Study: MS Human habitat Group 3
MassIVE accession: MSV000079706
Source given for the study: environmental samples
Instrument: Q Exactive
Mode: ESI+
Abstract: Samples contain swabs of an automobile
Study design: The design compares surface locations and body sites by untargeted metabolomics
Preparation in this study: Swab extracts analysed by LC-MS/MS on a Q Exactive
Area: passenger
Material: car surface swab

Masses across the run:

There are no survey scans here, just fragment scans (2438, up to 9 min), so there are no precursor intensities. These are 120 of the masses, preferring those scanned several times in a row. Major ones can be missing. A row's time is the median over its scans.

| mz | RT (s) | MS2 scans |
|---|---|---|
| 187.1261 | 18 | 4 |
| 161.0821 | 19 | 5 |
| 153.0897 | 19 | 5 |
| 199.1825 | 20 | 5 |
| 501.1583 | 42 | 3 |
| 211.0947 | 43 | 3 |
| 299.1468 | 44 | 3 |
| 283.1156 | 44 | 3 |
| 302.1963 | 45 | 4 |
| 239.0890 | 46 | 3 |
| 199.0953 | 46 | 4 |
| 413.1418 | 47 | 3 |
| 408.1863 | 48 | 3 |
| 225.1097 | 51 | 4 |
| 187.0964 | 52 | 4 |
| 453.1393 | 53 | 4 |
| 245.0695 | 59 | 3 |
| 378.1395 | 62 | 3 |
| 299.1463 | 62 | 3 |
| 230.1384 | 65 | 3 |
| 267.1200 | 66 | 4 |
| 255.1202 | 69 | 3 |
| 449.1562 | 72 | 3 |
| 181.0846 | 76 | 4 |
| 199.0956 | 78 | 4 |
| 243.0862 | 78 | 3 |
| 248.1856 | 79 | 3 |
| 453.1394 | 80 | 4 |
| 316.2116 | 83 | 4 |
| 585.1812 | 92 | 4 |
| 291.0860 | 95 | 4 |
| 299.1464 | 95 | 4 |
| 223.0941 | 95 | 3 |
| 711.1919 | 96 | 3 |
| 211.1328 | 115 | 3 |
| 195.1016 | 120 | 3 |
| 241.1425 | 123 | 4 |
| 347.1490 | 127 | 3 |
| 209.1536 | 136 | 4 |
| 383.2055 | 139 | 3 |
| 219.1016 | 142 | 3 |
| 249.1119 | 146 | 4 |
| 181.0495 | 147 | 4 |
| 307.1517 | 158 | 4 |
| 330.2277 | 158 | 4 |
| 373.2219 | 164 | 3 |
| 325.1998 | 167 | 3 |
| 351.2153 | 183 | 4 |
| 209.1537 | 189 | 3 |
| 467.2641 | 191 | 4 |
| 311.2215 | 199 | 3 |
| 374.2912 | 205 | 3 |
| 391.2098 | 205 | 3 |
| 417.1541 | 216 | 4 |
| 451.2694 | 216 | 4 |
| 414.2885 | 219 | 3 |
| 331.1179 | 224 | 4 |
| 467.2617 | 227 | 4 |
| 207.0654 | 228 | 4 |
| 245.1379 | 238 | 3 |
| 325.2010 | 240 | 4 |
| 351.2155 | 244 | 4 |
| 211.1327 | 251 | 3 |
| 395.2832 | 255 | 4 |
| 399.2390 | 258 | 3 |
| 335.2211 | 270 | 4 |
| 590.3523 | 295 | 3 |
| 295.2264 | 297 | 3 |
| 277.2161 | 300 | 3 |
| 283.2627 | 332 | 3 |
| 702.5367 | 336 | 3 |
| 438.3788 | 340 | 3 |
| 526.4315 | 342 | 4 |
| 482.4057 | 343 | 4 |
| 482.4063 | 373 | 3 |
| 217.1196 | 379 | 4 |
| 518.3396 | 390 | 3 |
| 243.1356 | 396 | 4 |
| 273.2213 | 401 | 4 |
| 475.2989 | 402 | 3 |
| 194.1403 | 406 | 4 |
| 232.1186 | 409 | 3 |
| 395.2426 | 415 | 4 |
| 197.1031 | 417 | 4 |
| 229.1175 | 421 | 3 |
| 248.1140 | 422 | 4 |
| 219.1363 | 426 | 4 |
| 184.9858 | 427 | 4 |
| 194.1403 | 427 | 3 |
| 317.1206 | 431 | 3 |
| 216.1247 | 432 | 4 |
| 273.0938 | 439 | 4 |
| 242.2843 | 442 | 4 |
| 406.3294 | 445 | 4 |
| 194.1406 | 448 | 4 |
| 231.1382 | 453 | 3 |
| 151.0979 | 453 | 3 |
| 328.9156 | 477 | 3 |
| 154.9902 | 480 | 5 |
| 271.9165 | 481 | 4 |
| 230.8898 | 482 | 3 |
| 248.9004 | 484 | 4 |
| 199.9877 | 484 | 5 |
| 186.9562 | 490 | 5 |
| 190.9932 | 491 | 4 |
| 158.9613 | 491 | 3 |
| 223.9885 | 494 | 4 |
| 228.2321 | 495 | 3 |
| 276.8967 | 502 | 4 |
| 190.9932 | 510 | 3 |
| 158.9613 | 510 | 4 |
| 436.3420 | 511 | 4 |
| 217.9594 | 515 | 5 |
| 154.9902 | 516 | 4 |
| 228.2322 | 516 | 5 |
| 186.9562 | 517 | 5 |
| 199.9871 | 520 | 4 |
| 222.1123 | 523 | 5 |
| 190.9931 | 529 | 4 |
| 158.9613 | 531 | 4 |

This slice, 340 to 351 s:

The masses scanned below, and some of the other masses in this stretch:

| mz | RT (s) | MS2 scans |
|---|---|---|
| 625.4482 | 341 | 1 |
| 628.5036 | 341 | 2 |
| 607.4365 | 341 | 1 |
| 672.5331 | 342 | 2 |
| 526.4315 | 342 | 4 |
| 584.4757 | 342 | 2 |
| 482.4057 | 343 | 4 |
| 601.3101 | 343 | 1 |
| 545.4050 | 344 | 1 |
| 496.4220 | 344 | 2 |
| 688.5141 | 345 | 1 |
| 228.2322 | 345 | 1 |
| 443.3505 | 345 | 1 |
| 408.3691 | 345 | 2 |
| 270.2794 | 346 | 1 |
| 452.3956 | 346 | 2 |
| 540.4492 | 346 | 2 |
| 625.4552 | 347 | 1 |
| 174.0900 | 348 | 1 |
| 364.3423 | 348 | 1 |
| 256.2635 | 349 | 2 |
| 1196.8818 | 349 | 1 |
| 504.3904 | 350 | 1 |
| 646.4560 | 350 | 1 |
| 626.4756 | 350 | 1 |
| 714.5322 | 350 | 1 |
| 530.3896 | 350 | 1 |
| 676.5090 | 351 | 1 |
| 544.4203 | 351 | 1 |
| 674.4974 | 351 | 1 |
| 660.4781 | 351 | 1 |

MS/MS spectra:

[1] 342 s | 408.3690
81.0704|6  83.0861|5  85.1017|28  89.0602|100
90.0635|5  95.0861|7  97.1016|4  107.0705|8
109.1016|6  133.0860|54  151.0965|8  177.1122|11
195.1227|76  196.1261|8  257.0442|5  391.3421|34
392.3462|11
Tentatively 2-[2-[2-(2-tetradecoxyethoxy)ethoxy]ethoxy]ethanol, CCCCCCCCCCCCCCOCCOCCOCCOCCO or a related isomer (C22H46O5, [M+NH4]+). Confidence 0.69. Class: Organooxygen compounds.
Annotated peaks: 81.0704 C6H9+; 83.0861 C6H11+; 85.1017 C6H13+; 95.0861 C7H11+; 97.1016 C7H13+; 107.0705 C4H11O3+; 109.1016 C8H13+; 151.0965 C6H15O4+; 195.1227 C8H19O5+; 391.3421 C22H47O5+ (loss of NH3)

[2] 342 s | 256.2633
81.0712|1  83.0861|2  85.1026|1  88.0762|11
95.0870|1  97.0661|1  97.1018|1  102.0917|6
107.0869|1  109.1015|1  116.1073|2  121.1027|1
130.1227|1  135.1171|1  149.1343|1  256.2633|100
[M+H]+ of C16H33NO; probably Palmitamide, CCCCCCCCCCCCCCCC(N)=O or a near isomer. Confidence 0.77. Class: Fatty Acyls.
Annotated peaks: 83.0861 C6H11+; 88.0762 C4H10NO+; 97.1018 C7H13+; 102.0917 C5H12NO+; 109.1015 C8H13+; 116.1073 C6H14NO+; 130.1227 C7H16NO+; 135.1171 C10H15+; 256.2633 C16H34NO+ (precursor)

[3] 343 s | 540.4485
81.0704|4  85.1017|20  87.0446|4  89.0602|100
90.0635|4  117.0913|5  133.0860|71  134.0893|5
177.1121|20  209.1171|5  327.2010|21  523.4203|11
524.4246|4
Tentatively CCCCCCCCCCCCCCOCCOCCOCCOCCOCCOCCOCCO or a related isomer (C28H58O8, [M+NH4]+). Confidence 0.52. Class: Organooxygen compounds.
Annotated peaks: 81.0704 C6H9+; 85.1017 C6H13+; 87.0446 C4H7O2+; 117.0913 C6H13O2+; 209.1171 C12H17O3+; 327.2010 C14H31O8+; 523.4203 C28H59O8+ (loss of NH3)

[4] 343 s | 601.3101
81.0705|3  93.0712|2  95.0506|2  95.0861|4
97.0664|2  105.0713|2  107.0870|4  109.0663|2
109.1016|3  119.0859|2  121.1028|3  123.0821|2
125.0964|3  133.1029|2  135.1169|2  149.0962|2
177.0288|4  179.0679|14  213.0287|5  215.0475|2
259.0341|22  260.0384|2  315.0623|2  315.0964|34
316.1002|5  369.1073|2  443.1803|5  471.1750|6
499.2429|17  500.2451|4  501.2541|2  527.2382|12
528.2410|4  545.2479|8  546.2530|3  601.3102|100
Mass differences fit C4H8 to 545.2479. Small ions: 135.1169 C10H15+, 119.0859 C9H11+, 109.1016 C8H13+, 95.0861 C7H11+, 81.0705 C6H9+. No formula scored well. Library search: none.

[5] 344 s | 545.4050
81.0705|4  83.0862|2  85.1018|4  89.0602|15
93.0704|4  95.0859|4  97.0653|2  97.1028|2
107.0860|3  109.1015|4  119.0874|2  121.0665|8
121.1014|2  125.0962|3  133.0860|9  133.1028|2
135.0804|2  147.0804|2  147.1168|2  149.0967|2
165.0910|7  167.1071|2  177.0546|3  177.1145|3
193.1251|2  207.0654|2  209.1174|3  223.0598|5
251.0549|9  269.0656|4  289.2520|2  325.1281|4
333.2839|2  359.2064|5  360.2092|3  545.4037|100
Appears at about the same time as scan 3, and together they fit one molecule, C28H58O8, as [M+NH4]+ there and [M+Na]+ here. The ion is then C28H58NaO8+.
Annotated peaks: 81.0705 C6H9+; 83.0862 C6H11+; 85.1018 C6H13+; 93.0704 C7H9+; 95.0859 C7H11+; 97.0653 C6H9O+; 107.0860 C8H11+; 109.1015 C8H13+; 147.0804 C10H11O+; 147.1168 C11H15+; 165.0910 C10H13O2+; 167.1071 C10H15O2+; 209.1174 C12H17O3+; 289.2520 C20H33O+; 545.4037 C28H58NaO8+ (precursor)

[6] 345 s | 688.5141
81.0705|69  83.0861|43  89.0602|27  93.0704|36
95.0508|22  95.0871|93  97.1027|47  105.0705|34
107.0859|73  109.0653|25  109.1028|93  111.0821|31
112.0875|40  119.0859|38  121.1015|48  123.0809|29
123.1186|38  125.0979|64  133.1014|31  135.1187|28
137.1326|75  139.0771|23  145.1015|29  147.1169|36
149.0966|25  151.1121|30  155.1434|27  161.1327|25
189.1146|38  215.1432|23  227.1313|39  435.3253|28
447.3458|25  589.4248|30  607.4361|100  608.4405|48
Small ions: 161.1327 C12H17+, 155.1434 C10H19O+, 151.1121 C10H15O+, 147.1169 C11H15+, 145.1015 C11H13+, 137.1326 C10H17+, 119.0859 C9H11+, 109.0653 C7H9O+, 107.0859 C8H11+, 105.0705 C8H9+, 93.0704 C7H9+, 89.0602 C4H9O2+, 83.0861 C6H11+, 81.0705 C6H9+. No formula scored well. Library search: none.

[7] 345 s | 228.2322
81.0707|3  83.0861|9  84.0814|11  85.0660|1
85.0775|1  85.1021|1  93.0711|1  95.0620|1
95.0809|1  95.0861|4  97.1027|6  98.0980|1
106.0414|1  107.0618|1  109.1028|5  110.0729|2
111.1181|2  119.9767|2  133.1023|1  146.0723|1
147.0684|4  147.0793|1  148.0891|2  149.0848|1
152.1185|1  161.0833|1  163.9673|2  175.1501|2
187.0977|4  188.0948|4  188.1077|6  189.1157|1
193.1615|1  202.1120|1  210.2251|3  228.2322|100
Composition C14H30NO+; not identified further. A better scan would help confirm this.

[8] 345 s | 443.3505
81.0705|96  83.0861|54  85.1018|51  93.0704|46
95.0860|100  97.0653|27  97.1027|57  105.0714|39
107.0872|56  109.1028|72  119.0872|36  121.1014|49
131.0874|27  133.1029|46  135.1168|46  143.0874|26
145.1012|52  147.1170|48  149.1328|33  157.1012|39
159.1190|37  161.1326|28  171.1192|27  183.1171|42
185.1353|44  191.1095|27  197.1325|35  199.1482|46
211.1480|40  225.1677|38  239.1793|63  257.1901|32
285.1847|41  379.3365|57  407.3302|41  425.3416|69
Mass differences fit H2O to 425.3416, 2 H2O to 407.3302. Small ions: 161.1326 C12H17+, 157.1012 C12H13+, 149.1328 C11H17+, 147.1170 C11H15+, 145.1012 C11H13+, 135.1168 C10H15+, 97.0653 C6H9O+, 95.0860 C7H11+, 93.0704 C7H9+, 85.1018 C6H13+, 83.0861 C6H11+, 81.0705 C6H9+. No formula scored well. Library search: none.

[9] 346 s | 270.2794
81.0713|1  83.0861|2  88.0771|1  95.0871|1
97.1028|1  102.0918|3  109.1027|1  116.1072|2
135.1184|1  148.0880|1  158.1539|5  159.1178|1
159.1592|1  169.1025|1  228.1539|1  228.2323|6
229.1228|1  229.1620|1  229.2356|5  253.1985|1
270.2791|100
Ion C17H36NO+, likely [M+H]+ of C17H35NO; structure open.

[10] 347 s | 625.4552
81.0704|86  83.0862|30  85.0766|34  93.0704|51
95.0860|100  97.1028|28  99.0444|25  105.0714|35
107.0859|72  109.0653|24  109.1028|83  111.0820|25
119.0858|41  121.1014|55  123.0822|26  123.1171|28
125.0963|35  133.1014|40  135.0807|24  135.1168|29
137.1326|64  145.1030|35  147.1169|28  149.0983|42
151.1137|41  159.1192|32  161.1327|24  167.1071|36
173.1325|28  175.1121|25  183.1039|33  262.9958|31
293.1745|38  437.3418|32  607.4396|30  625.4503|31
Small ions: 173.1325 C13H17+, 161.1327 C12H17+, 147.1169 C11H15+, 137.1326 C10H17+, 135.1168 C10H15+, 123.1171 C9H15+, 119.0858 C9H11+, 109.0653 C7H9O+, 107.0859 C8H11+, 99.0444 C5H7O2+, 95.0860 C7H11+, 93.0704 C7H9+, 85.0766 C4H9N2+, 83.0862 C6H11+, 81.0704 C6H9+. No formula scored well. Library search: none.

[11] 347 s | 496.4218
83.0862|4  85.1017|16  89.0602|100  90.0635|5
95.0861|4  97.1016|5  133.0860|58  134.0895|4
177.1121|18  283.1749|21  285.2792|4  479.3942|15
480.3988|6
Ion C26H58NO7+, likely [M+NH4]+ of C26H54O7; structure open. A better scan would help confirm this. Confidence 0.82.
Annotated peaks: 83.0862 C6H11+; 85.1017 C6H13+; 95.0861 C7H11+; 97.1016 C7H13+; 283.1749 C12H27O7+; 479.3942 C26H55O7+ (loss of NH3)
Structure candidates for C26H54O7 [M+NH4]+, most likely first: 0.28 3,6,9,12,15,18-Hexaoxadotriacontan-1-ol, CCCCCCCCCCCCCCOCCOCCOCCOCCOCCOCCO; 0.05 CCCCCCCCCCCCC(C)OCCOCCOCCOCCOCCOCCO (in silico); 0.67 something else

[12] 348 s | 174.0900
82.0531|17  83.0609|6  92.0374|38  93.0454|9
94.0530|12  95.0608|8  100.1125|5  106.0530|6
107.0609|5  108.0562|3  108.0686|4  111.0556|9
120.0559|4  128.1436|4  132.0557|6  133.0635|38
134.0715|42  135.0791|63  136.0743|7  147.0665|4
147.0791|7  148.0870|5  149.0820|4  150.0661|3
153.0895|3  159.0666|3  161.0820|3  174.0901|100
Mass differences fit HCN to 147.0791. Small ions: 147.0665 C7H7N4+, 132.0557 C7H6N3+, 107.0609 C6H7N2+. No formula scored well. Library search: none.

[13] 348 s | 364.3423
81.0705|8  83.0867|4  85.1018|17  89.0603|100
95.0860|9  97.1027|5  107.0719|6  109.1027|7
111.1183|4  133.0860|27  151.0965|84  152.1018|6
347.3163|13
Tentatively 2-[2-(2-tetradecoxyethoxy)ethoxy]ethanol, CCCCCCCCCCCCCCOCCOCCOCCO or a related isomer (C20H42O4, [M+NH4]+). Confidence 0.59. Class: Organooxygen compounds.
Annotated peaks: 81.0705 C6H9+; 85.1018 C6H13+; 95.0860 C7H11+; 151.0965 C6H15O4+; 347.3163 C20H43O4+ (loss of NH3)

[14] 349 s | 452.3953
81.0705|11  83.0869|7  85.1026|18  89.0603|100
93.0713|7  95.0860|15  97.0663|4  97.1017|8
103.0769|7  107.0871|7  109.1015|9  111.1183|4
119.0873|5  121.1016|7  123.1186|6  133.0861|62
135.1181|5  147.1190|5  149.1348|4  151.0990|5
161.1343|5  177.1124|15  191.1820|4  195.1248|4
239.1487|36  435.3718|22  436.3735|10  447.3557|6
Tentatively CCCCCCCCCCCCCCOCCOCCOCCOCCOCCO or a related isomer (C24H50O6, [M+NH4]+). Confidence 0.52. Class: Organooxygen compounds.
Annotated peaks: 81.0705 C6H9+; 95.0860 C7H11+; 97.1017 C7H13+; 109.1015 C8H13+; 239.1487 C10H23O6+

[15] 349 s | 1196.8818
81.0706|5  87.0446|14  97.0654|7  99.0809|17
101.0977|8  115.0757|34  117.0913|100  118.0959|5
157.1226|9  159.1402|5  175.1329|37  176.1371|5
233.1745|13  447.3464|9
Tentatively CC(O)COC(C)COC(C)COC(C)COC(C)COC(C)COC(C)COC(C)COC(C)COC(C)COC(C)COC(C)COC(C)COC(C)COC(C)COC(C)COC(C)COC(C)COC(C)COC(C)CO (C60H122O21, [M+NH4]+). Confidence 0.66.
Annotated peaks: 81.0706 C6H9+; 87.0446 C4H7O2+; 97.0654 C6H9O+; 99.0809 C6H11O+; 115.0757 C6H11O2+; 117.0913 C6H13O2+; 157.1226 C9H17O2+; 175.1329 C9H19O3+; 233.1745 C12H25O4+; 447.3464 C28H47O4+
Structure candidates for C60H122O21 [M+NH4]+, most likely first: 0.66 CC(O)COC(C)COC(C)COC(C)COC(C)COC(C)COC(C)COC(C)COC(C)COC(C)COC(C)COC(C)COC(C)COC(C)COC(C)COC(C)COC(C)COC(C)COC(C)COC(C)CO; 0.34 something else

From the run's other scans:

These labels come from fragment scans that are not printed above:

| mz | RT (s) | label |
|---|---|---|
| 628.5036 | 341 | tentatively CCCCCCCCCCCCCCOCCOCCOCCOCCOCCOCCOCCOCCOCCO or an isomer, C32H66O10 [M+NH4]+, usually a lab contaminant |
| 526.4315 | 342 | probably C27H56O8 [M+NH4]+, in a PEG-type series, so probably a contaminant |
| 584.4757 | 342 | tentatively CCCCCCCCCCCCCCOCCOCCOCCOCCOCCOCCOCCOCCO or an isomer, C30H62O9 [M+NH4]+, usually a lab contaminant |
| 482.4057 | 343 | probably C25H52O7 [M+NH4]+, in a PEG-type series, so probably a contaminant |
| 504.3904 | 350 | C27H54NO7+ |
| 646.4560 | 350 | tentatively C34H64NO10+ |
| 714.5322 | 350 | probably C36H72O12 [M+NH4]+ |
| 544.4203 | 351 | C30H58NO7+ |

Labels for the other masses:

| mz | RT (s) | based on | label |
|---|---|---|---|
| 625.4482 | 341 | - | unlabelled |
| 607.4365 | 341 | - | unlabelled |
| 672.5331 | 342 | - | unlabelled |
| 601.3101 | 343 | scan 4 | unlabelled |
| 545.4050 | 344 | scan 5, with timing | probably [M+Na]+ of the molecule that gives 540.4492 (tentatively CCCCCCCCCCCCCCOCCOCCOCCOCCOCCOCCOCCO or an isomer), usually a lab contaminant |
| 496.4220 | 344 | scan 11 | probably C26H54O7 [M+NH4]+, in a PEG-type series, so probably a contaminant |
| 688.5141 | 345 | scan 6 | unlabelled |
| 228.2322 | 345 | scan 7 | probably C14H30NO+ |
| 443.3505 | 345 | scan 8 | unlabelled |
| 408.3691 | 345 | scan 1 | tentatively 2-[2-[2-(2-tetradecoxyethoxy)ethoxy]ethoxy]ethanol or an isomer, C22H46O5 [M+NH4]+, usually a lab contaminant |
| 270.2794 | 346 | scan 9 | probably C17H35NO [M+H]+ |
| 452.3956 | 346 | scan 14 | tentatively CCCCCCCCCCCCCCOCCOCCOCCOCCOCCO or an isomer, C24H50O6 [M+NH4]+, usually a lab contaminant |
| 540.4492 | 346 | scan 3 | tentatively CCCCCCCCCCCCCCOCCOCCOCCOCCOCCOCCOCCO or an isomer, C28H58O8 [M+NH4]+, usually a lab contaminant |
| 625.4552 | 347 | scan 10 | unlabelled |
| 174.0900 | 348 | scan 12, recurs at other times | unlabelled (perhaps background, or a peak's tail) |
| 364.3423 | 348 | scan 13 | tentatively 2-[2-(2-tetradecoxyethoxy)ethoxy]ethanol or an isomer, C20H42O4 [M+NH4]+, usually a lab contaminant |
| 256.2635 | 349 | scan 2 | likely Palmitamide or an isomer, C16H33NO [M+H]+, usually a lab contaminant |
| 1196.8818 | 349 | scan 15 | tentatively CC(O)COC(C)COC(C)COC(C)COC(C)COC(C)COC(C)COC(C)COC(C)COC(C)COC(C)COC(C)COC(C)COC(C)COC(C)COC(C)COC(C)COC(C)COC(C)COC(C)CO, C60H122O21 [M+NH4]+, usually a lab contaminant |
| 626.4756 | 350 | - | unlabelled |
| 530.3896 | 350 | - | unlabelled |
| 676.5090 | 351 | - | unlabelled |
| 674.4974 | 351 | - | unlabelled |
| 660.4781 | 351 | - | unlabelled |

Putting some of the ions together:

- At 346 s, 2 masses probably come from one molecule, tentatively CCCCCCCCCCCCCCOCCOCCOCCOCCOCCOCCOCCO or an isomer (C28H58O8), usually a lab contaminant: 540.4492 [M+NH4]+ and 545.4050 [M+Na]+.